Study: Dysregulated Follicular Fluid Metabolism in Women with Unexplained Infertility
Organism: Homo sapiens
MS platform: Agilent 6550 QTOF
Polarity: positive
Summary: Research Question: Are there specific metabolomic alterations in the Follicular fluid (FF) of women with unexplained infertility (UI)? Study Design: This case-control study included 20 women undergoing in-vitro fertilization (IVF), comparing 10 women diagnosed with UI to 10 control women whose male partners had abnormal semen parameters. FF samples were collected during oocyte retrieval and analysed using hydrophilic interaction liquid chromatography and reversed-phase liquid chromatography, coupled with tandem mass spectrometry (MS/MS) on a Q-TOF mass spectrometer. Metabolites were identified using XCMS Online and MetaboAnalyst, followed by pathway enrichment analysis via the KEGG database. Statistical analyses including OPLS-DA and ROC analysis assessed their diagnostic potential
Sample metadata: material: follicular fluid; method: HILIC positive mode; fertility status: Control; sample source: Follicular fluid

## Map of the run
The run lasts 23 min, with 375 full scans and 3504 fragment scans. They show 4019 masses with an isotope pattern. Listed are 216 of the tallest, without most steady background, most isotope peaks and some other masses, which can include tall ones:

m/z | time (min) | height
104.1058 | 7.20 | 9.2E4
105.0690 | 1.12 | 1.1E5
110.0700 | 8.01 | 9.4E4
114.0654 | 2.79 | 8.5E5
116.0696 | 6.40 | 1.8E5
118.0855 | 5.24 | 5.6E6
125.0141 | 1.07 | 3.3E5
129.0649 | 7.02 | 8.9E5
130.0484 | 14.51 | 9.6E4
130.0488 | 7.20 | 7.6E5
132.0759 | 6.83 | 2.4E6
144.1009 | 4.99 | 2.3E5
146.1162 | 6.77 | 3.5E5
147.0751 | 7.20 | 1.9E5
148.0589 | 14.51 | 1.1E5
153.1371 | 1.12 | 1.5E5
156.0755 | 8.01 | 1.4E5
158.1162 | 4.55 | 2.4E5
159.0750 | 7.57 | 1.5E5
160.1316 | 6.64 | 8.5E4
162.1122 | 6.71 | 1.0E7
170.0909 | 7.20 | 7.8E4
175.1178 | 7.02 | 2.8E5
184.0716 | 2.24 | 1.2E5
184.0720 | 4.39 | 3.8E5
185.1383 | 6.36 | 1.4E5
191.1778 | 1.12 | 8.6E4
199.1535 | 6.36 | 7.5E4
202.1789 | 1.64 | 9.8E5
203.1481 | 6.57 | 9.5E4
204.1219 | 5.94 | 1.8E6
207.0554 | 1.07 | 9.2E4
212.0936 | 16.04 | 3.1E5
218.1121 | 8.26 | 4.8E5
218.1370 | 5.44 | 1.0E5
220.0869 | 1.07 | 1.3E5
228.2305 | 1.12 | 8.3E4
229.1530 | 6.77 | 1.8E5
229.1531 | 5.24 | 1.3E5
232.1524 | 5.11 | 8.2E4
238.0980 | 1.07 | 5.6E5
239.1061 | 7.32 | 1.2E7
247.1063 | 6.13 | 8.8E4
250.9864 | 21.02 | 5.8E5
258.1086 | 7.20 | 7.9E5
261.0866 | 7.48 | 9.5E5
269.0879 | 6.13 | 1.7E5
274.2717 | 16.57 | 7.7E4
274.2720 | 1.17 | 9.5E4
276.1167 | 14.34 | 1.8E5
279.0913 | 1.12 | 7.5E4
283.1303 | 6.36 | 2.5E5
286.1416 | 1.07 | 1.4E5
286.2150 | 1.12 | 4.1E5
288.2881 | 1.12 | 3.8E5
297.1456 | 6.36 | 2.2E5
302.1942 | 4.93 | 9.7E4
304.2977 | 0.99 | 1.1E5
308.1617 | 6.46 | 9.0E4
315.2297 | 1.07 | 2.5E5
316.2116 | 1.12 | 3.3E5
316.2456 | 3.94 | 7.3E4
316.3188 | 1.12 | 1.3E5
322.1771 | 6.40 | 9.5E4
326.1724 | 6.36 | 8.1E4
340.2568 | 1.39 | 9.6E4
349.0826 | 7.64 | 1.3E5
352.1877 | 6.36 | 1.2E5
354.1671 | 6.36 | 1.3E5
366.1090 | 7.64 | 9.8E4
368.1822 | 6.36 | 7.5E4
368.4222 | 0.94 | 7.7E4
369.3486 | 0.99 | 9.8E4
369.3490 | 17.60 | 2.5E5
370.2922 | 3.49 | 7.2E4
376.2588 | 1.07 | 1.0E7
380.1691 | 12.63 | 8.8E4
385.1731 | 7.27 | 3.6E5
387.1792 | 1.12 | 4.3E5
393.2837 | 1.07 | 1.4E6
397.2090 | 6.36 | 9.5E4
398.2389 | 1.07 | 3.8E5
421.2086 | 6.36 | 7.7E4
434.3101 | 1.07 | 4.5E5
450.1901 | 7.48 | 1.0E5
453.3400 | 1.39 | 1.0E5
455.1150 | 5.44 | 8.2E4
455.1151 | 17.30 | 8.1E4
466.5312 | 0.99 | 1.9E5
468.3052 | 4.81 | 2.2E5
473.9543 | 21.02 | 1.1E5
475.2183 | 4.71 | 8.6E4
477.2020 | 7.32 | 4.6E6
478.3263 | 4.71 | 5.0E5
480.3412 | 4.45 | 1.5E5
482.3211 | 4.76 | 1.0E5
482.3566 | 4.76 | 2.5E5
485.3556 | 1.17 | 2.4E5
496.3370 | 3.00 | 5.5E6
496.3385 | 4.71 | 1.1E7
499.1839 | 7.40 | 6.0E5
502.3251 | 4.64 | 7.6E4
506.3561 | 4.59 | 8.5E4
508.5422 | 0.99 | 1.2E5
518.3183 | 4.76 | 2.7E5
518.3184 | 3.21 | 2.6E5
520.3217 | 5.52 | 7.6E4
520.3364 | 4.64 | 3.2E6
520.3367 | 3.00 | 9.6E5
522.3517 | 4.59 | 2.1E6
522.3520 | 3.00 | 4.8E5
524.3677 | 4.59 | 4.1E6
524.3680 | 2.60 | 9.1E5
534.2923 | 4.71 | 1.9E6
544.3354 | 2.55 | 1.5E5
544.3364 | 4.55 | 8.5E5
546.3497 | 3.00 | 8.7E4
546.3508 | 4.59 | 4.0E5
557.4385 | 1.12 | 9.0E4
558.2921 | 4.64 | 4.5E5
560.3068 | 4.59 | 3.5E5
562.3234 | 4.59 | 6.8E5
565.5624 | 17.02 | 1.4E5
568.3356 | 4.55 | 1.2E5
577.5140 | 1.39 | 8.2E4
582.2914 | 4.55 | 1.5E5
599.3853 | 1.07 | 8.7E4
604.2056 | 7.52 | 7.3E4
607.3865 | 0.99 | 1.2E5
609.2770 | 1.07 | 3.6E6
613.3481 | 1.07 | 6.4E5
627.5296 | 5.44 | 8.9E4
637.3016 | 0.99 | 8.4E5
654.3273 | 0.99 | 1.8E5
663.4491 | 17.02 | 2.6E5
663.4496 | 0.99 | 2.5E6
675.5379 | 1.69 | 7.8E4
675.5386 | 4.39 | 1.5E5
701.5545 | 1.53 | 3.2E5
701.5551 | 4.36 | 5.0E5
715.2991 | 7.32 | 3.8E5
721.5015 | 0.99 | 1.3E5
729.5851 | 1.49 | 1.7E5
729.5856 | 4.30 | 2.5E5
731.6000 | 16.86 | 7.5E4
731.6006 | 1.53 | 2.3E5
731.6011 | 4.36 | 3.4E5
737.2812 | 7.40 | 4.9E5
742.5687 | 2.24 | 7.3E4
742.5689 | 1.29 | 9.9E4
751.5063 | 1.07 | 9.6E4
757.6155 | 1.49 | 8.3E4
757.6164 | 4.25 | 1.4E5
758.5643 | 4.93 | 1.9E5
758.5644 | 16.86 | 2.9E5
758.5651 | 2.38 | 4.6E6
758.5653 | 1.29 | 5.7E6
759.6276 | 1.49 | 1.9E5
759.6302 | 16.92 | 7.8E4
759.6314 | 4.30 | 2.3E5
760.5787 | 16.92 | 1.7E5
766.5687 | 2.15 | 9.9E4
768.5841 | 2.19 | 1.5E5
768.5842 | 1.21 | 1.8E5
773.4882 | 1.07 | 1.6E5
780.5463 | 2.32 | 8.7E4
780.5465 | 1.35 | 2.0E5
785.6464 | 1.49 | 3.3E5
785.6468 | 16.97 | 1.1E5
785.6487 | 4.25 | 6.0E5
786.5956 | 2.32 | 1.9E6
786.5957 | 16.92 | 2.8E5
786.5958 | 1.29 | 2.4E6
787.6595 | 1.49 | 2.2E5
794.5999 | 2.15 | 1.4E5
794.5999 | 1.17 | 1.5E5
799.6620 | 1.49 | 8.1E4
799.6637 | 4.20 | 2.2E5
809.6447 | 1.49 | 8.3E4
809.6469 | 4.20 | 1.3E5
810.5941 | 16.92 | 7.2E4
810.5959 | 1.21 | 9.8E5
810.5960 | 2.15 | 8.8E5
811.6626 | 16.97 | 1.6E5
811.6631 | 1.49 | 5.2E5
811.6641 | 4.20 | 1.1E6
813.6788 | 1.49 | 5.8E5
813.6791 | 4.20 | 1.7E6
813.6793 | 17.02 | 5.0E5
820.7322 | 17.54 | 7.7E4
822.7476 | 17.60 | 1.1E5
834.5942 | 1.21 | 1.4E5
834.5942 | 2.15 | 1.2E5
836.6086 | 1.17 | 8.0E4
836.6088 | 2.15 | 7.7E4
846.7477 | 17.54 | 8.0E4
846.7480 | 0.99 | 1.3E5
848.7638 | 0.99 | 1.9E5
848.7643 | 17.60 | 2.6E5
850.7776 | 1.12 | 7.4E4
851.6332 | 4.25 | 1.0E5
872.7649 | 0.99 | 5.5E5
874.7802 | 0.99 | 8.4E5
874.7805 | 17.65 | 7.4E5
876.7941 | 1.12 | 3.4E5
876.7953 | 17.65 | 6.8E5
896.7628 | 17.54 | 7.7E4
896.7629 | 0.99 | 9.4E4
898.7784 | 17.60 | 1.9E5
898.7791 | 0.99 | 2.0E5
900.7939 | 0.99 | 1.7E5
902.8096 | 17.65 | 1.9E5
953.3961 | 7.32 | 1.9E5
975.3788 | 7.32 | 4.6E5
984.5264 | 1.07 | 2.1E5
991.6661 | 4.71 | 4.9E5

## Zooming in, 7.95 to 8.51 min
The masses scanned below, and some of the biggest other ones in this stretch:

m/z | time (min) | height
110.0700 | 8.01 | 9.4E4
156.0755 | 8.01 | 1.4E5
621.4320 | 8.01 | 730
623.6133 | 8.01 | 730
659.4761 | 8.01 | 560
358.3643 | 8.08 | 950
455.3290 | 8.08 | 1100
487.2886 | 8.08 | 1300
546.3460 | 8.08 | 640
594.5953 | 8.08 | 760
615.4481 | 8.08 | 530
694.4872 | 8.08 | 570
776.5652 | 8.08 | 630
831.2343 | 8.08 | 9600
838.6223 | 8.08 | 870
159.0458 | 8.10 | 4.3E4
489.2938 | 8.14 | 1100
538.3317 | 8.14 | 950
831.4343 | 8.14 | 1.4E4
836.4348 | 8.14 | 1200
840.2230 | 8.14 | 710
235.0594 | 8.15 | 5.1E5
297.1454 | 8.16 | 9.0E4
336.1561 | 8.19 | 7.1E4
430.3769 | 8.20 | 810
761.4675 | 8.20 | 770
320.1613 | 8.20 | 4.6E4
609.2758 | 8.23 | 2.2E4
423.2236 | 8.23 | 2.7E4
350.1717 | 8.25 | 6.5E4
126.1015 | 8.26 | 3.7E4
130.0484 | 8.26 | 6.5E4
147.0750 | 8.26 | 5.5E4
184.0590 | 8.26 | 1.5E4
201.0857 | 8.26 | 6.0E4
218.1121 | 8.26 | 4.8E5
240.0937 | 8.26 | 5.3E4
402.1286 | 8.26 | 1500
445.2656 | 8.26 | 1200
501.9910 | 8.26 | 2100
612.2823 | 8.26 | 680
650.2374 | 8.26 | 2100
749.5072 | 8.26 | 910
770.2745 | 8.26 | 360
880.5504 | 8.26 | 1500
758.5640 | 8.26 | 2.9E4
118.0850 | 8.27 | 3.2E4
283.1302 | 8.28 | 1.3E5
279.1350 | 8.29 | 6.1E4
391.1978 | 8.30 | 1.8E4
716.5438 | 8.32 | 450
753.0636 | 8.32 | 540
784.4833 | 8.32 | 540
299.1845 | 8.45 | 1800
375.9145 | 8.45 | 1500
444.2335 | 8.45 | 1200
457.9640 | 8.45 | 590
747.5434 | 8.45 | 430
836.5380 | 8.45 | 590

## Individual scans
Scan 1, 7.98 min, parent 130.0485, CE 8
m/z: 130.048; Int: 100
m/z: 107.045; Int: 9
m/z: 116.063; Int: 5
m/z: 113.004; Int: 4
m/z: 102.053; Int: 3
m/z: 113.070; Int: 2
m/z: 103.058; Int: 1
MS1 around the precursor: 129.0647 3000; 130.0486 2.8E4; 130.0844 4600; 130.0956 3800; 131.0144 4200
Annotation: Ion formula probably C5H8NO3+. A better scan would help confirm this.

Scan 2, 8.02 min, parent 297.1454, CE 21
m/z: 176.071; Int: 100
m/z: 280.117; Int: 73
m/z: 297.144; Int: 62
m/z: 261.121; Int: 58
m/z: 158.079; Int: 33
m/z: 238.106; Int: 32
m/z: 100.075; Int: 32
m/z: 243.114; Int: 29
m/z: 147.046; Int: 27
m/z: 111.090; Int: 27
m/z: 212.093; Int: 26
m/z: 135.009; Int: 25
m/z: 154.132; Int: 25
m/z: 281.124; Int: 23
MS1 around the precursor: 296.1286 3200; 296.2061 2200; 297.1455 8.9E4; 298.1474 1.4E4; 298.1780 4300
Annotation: Losses from the precursor: 3 H2O to 243.114. Fragments with one fitting formula: 100.075 C5H10NO+.

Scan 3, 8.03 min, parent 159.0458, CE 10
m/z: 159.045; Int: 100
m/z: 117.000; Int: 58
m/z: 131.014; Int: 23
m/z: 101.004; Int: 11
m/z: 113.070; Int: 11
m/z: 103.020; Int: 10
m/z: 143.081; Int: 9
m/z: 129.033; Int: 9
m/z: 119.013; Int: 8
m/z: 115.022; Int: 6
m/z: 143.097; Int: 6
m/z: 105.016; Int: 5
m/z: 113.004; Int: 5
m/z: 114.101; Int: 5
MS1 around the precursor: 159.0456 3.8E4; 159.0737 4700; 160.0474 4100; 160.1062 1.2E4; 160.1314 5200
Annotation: Losses from the precursor: C2H4 to 131.014, C3H6 to 117.000. Fragments with one fitting formula: 113.070 C5H9N2O+.

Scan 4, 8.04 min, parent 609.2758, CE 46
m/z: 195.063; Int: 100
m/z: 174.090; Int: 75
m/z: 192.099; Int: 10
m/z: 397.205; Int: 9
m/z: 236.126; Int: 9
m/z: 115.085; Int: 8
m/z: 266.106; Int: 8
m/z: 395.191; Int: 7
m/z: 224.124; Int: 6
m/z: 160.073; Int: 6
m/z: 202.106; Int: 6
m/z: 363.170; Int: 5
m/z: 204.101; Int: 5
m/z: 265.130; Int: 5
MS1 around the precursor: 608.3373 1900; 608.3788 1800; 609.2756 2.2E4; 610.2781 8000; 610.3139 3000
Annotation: Reserpine, COC(=O)C1C2CC3c4[nH]c5cc(OC)ccc5c4CCN3CC2CC(OC(=O)c2cc(OC)c(OC)c(OC)c2)C1OC or a close isomer (C33H40N2O9, [M+H]+).
Peak formulas, by exact mass:
  115.085 C5H11N2O+
  160.073 C10H10NO+
  174.090 C11H12NO+
  192.099 C11H14NO2+
  195.063 C10H11O4+
  202.106 C9H16NO4+
  236.126 C13H18NO3+
Structure candidates for C33H40N2O9 [M+H]+, most likely first:
  Reserpine, COC(=O)C1C2CC3c4[nH]c5cc(OC)ccc5c4CCN3CC2CC(OC(=O)c2cc(OC)c(OC)c(OC)c2)C1OC: 44%
  Methoserpidine, COC(=O)C1C2CC3c4[nH]c5ccc(OC)cc5c4CCN3CC2CC(OC(=O)c2cc(OC)c(OC)c(OC)c2)C1OC: 9%
  something else: 47%

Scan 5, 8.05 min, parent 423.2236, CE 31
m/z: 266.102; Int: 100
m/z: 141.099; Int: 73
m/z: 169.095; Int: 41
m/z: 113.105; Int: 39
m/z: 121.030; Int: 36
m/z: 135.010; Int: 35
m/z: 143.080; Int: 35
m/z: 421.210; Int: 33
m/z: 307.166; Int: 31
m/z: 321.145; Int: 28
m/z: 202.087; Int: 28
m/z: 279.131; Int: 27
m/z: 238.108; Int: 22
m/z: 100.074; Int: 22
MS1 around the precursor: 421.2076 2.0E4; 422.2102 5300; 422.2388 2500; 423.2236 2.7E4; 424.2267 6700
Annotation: Fragments with one fitting formula: 143.080 C6H11N2O2+.

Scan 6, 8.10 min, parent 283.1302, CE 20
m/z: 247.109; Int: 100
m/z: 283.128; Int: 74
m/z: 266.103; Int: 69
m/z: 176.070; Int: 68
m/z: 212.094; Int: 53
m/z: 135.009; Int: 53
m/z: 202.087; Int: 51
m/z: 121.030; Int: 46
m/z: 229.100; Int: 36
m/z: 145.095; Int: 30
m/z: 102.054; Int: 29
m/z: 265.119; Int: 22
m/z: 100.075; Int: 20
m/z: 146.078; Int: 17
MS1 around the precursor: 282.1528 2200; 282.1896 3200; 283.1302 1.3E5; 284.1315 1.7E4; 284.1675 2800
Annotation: Likely formula C10H22N2O5S ([M+H]+, ion C10H23N2O5S+).
Peak formulas, by exact mass:
  100.075 C5H10NO+
  102.054 C4H8NO2+
  121.030 C4H9O2S+
  135.009 C4H7O3S+
  202.087 C9H16NO2S+
  212.094 C7H18NO4S+ (C3H5NO lost)
  247.109 C10H19N2O3S+ (2 H2O lost)
  265.119 C10H21N2O4S+ (H2O lost)
  266.103 C10H20NO5S+ (NH3 lost)
  283.128 C10H23N2O5S+ (precursor)

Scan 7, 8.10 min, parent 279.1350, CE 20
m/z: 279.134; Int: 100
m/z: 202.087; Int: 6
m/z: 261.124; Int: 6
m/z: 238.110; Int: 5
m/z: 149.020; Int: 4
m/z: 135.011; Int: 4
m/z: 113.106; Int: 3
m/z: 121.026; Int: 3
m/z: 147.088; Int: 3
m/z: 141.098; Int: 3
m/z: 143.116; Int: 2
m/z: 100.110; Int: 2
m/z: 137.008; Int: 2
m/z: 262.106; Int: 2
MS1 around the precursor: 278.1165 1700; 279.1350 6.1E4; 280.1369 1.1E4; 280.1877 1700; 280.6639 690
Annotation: Losses from the precursor: H2O to 261.124. Fragments with one fitting formula: 113.106 C6H13N2+.

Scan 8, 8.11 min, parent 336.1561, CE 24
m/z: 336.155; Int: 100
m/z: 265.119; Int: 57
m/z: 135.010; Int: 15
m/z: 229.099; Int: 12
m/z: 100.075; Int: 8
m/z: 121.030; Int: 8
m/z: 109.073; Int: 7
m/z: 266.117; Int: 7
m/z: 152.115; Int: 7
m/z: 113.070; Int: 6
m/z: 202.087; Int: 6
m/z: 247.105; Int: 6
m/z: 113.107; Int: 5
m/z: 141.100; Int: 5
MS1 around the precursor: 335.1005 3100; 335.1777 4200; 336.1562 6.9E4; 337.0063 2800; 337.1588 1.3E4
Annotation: Formula candidates: C13H26N3O5S+, score 0.15. Fragments with one fitting formula: 113.107 C6H13N2+, 113.070 C5H9N2O+, 100.075 C5H10NO+.

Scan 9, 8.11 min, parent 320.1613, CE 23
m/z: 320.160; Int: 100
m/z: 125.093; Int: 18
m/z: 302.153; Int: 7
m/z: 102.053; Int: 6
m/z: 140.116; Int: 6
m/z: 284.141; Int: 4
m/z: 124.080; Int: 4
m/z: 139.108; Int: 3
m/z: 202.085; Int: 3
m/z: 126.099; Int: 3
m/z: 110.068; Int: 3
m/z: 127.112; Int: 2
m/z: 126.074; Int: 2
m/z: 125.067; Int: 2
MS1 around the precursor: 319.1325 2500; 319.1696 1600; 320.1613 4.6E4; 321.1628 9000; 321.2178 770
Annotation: Not annotated.

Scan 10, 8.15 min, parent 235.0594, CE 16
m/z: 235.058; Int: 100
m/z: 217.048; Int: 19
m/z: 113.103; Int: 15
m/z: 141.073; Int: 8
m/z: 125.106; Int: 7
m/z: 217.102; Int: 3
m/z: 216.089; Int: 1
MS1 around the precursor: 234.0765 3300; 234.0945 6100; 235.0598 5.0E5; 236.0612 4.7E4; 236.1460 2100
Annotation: Losses from the precursor: H2O to 217.048.

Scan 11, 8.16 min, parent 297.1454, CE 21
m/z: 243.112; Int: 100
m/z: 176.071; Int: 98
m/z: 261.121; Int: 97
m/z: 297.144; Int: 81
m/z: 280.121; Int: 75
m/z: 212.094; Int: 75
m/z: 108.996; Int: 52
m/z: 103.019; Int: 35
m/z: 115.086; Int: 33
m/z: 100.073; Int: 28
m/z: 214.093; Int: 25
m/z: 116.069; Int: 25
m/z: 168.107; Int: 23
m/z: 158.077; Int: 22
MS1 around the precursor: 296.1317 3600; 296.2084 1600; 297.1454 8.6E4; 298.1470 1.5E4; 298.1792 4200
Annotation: Fragments with one fitting formula: 116.069 C5H10NO2+, 115.086 C5H11N2O+.

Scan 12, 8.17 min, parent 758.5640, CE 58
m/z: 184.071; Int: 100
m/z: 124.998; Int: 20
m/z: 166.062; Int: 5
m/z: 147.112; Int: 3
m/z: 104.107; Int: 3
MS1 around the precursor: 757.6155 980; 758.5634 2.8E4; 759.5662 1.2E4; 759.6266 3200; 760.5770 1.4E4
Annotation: phosphatidylcholine; PC 34:2; C42H80NO8P; [M+H]+.
Peak formulas, by exact mass:
  124.998 C2H6O4P+
  166.062 C5H13NO3P+
  184.071 C5H15NO4P+

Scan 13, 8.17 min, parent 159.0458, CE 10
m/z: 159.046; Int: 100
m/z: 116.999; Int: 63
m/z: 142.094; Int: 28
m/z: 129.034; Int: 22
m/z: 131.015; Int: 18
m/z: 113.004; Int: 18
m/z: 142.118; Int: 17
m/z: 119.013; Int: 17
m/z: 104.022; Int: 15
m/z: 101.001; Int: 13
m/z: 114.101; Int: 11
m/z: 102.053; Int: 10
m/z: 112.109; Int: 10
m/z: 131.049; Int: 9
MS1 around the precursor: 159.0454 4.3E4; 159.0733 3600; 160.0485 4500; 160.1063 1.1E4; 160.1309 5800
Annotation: Losses from the precursor: C2H4 to 131.015, CH2O to 129.034, C3H6 to 116.999, C2H6O to 113.004.

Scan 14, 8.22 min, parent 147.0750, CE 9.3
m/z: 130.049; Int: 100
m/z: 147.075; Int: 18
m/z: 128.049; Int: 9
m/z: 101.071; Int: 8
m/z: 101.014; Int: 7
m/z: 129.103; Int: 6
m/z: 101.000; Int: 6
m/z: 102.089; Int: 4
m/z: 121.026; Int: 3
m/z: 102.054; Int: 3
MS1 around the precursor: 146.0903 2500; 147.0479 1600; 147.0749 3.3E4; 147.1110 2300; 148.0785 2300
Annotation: Ion formula C5H11N2O3+; adduct and structure open. Possibly formed in the source.
Peak formulas, by exact mass:
  130.049 C5H8NO3+ (NH3 lost)
  147.075 C5H11N2O3+ (precursor)

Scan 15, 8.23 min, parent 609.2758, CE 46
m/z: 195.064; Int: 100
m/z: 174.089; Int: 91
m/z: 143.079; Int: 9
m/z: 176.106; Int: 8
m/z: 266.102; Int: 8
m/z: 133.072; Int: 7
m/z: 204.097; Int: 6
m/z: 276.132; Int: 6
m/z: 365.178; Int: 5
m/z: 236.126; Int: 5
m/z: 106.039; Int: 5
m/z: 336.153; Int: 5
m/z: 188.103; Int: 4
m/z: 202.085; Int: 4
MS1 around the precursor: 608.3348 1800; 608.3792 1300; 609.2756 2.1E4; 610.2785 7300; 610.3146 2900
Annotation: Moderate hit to Reserpine, C(=O)(OC)C1C2CC3c4[nH]c5cc(OC)ccc5c4CCN3CC2CC(OC(=O)c2cc(OC)c(OC)c(OC)c2)C1OC; C33H40N2O9 as [M+H]+. The formula is firmer than the structure. Compound class: Alkaloids and derivatives / Yohimbine alkaloids.
Peak formulas, by exact mass:
  174.089 C11H12NO+
  176.106 C11H14NO+
  195.064 C10H11O4+
  236.126 C13H18NO3+

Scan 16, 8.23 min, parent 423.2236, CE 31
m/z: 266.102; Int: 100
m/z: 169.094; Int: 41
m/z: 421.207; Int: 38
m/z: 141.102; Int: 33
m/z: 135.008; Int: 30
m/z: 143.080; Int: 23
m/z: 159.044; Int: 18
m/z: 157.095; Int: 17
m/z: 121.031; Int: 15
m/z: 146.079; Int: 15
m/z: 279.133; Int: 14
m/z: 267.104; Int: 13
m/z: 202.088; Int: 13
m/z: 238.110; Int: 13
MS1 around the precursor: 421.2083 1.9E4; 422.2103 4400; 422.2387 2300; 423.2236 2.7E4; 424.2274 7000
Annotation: Fragments with one fitting formula: 146.079 C6H12NO3+, 143.080 C6H11N2O2+.

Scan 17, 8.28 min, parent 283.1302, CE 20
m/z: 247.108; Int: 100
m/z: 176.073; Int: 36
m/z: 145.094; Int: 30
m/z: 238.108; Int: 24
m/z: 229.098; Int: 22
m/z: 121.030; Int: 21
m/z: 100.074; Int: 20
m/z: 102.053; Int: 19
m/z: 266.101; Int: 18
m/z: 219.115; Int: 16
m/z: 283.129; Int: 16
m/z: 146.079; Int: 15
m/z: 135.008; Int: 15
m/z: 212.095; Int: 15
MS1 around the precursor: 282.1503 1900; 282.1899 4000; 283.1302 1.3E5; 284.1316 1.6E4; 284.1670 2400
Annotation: Likely formula C10H22N2O5S ([M+H]+, ion C10H23N2O5S+).
Peak formulas, by exact mass:
  100.074 C5H10NO+
  121.030 C4H9O2S+
  146.079 C6H12NO3+
  176.073 C7H14NO2S+
  219.115 C9H19N2O2S+ (CH2O2 + H2O lost)
  229.098 C10H17N2O2S+ (3 H2O lost)
  238.108 C9H20NO4S+ (CH3NO lost)
  247.108 C10H19N2O3S+ (2 H2O lost)
  283.129 C10H23N2O5S+ (precursor)

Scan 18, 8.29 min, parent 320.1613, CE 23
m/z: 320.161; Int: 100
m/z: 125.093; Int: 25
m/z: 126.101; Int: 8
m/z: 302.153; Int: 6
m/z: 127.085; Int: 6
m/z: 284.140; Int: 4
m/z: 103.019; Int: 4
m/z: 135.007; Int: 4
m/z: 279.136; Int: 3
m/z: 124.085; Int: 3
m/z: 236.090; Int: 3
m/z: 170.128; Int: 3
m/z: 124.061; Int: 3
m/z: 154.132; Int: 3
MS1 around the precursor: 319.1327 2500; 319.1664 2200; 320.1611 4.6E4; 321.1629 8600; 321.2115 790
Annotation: Losses from the precursor: 2 H2O to 284.140. Fragments with one fitting formula: 127.085 C6H11N2O+, 126.101 C6H12N3+.

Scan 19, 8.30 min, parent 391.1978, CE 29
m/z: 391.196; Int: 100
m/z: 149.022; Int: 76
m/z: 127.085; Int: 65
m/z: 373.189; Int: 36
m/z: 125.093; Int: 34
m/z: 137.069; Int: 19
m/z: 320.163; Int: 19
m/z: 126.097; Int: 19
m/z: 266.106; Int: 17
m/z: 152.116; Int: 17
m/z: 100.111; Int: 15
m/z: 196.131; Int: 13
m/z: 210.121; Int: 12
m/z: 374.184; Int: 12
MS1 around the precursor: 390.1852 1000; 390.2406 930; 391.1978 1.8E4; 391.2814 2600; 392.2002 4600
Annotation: Fragments with one fitting formula: 137.069 C7H9N2O+, 127.085 C6H11N2O+, 100.111 C6H14N+.

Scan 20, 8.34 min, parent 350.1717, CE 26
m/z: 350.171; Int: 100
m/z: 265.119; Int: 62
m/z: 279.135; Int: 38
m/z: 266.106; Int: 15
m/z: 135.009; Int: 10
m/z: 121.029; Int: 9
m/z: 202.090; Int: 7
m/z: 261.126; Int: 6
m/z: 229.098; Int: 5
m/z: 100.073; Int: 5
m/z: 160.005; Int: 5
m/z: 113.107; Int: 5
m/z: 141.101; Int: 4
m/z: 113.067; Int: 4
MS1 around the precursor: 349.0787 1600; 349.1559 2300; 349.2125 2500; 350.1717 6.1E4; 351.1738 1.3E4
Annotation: Likely iron adduct ion: FeC15H34O5+.

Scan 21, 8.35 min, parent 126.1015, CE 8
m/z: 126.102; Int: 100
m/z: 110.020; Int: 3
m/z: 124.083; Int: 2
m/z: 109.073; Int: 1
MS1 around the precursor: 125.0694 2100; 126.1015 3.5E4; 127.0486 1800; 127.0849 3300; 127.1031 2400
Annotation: Ion formula probably C6H12N3+. Possibly formed in the source.

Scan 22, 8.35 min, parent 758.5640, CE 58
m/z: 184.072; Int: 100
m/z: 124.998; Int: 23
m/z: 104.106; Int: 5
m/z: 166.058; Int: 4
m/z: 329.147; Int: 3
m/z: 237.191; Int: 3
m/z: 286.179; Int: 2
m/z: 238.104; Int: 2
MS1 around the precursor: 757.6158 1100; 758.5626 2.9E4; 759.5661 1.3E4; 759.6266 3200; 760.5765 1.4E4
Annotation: Lipid: PC 34:2 (C42H80NO8P, [M+H]+).
Peak formulas, by exact mass:
  104.106 C5H14NO+
  124.998 C2H6O4P+
  184.072 C5H15NO4P+

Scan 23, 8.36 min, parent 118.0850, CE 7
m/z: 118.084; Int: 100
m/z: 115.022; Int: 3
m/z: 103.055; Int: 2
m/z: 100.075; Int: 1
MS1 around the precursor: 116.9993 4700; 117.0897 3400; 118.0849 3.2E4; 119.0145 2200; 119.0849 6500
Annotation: Ion formula C5H12NO2+; adduct and structure open. A better scan would help confirm this.

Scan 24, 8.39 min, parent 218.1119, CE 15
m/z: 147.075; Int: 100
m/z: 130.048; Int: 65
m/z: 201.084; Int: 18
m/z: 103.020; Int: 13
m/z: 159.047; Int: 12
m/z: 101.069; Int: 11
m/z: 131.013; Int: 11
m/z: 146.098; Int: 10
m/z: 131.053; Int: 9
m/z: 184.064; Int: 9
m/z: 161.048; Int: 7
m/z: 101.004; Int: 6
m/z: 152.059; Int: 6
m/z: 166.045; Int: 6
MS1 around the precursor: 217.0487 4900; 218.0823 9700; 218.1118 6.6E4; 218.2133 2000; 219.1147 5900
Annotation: Likely formula C8H15N3O4 ([M+H]+, ion C8H16N3O4+). Likely class: Carboxylic acids and derivatives.
Peak formulas, by exact mass:
  130.048 C5H8NO3+ (C3H8N2O lost)
  147.075 C5H11N2O3+ (C3H5NO lost)
Structure candidates for C8H15N3O4 [M+H]+, most likely first:
  Alanyl-l-glutamine, CC(N)C(=O)NC(CCC(N)=O)C(=O)O: 45%
  something else: 55%

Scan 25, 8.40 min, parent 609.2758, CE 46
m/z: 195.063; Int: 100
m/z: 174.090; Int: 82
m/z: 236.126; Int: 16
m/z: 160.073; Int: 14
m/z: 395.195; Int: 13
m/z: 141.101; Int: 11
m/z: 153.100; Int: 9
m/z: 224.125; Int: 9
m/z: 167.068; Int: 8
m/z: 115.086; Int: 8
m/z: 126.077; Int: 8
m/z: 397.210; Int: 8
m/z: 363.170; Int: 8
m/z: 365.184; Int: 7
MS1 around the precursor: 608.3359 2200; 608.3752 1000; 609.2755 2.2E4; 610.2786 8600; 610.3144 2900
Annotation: Likely Reserpine, COC(=O)C1C2CC3c4[nH]c5cc(OC)ccc5c4CCN3CC2CC(OC(=O)c2cc(OC)c(OC)c(OC)c2)C1OC (C33H40N2O9, [M+H]+).
Peak formulas, by exact mass:
  115.086 C5H11N2O+
  141.101 C7H13N2O+
  153.100 C8H13N2O+
  174.090 C11H12NO+
  195.063 C10H11O4+ (*C(=O)c1cc(OC)c(OC)c(OC)c1)
  236.126 C13H18NO3+
  365.184 C22H25N2O3+
  395.195 C28H27O2+
Structure candidates for C33H40N2O9 [M+H]+, most likely first:
  Reserpine, COC(=O)C1C2CC3c4[nH]c5cc(OC)ccc5c4CCN3CC2CC(OC(=O)c2cc(OC)c(OC)c(OC)c2)C1OC: 72%
  Methoserpidine, COC(=O)C1C2CC3c4[nH]c5ccc(OC)cc5c4CCN3CC2CC(OC(=O)c2cc(OC)c(OC)c(OC)c2)C1OC: 22%
  something else: 6%

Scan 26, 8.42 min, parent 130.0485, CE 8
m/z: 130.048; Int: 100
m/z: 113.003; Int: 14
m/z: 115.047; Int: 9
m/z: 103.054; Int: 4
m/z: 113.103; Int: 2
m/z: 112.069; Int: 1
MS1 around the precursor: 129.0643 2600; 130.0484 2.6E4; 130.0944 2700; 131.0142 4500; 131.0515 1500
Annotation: Elutes with scan 24, which has this ion among its fragments, so it may be a piece formed before the scan. Without that clue: Ion formula probably C5H8NO3+. Possibly formed in the source.

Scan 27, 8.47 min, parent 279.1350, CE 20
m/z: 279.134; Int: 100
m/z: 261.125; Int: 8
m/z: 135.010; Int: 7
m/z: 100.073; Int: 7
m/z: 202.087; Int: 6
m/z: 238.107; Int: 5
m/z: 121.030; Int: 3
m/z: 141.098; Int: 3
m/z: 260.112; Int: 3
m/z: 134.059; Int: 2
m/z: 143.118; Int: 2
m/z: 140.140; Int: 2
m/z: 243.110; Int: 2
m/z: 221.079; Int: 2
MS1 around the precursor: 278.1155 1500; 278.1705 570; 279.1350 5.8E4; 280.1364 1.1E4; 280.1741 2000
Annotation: Losses from the precursor: H2O to 261.125.

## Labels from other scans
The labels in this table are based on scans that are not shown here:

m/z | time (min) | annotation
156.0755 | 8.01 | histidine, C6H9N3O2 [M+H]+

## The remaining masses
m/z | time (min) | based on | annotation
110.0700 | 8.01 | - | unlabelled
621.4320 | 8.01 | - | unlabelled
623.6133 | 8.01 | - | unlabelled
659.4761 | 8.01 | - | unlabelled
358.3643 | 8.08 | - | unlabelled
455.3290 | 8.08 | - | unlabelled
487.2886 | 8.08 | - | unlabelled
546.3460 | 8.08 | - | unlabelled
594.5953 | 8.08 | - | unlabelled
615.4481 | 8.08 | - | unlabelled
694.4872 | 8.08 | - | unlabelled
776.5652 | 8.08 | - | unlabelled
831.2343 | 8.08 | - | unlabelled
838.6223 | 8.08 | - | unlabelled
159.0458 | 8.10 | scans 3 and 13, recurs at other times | unlabelled (perhaps background, or a peak's tail)
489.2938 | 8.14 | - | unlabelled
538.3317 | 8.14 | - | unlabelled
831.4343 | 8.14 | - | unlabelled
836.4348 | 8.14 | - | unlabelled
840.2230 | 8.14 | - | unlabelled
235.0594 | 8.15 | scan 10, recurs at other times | unlabelled (perhaps background, or a peak's tail)
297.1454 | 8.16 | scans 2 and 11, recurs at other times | unlabelled (perhaps background, or a peak's tail)
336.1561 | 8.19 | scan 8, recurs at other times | unlabelled (perhaps background, or a peak's tail)
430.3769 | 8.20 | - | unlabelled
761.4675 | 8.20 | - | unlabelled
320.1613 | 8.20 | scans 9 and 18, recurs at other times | unlabelled (perhaps background, or a peak's tail)
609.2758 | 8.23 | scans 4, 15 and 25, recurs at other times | Reserpine or an isomer, C33H40N2O9 [M+H]+, often an added standard (perhaps background, or a peak's tail)
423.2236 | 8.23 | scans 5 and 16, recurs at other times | unlabelled (perhaps background, or a peak's tail)
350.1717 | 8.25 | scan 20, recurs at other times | probably an iron adduct ion (perhaps background, or a peak's tail)
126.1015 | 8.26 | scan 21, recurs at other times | tentatively C6H12N3+ (perhaps background, or a peak's tail)
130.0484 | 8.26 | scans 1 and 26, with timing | C5H8NO3+, probably an in-source fragment of the molecule that gives 218.1121 (C8H15N3O4)
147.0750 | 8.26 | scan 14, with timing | C5H11N2O3+, probably an in-source fragment of the molecule that gives 218.1121 (C8H15N3O4)
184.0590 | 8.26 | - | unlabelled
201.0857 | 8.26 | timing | probably [M+H-NH3]+ of the molecule that gives 218.1121 (C8H15N3O4)
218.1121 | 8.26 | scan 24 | probably C8H15N3O4 [M+H]+
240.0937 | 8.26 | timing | probably [M+Na]+ of the molecule that gives 218.1121 (C8H15N3O4)
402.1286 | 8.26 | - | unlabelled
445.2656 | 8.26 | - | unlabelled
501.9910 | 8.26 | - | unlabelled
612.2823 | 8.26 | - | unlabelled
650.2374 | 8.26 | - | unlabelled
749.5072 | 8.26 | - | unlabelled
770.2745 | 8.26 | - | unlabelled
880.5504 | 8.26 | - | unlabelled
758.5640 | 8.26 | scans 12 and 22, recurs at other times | PC 34:2, C42H80NO8P [M+H]+ (perhaps background, or a peak's tail)
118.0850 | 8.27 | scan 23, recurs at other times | probably C5H12NO2+ (perhaps background, or a peak's tail)
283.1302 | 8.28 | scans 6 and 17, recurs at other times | probably C10H22N2O5S [M+H]+ (perhaps background, or a peak's tail)
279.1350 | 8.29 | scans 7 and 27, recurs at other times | unlabelled (perhaps background, or a peak's tail)
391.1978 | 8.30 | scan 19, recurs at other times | unlabelled (perhaps background, or a peak's tail)
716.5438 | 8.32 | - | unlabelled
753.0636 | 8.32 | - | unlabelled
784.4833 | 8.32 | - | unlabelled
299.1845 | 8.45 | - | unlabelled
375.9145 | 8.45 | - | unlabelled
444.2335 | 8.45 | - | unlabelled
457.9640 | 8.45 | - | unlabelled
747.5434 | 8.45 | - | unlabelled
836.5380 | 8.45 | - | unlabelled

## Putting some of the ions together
- At 8.26 min, 5 masses probably come from one molecule, C8H15N3O4: 218.1121 [M+H]+, 240.0937 [M+Na]+, 201.0857 [M+H-NH3]+, 130.0484 fragment and 147.0750 fragment.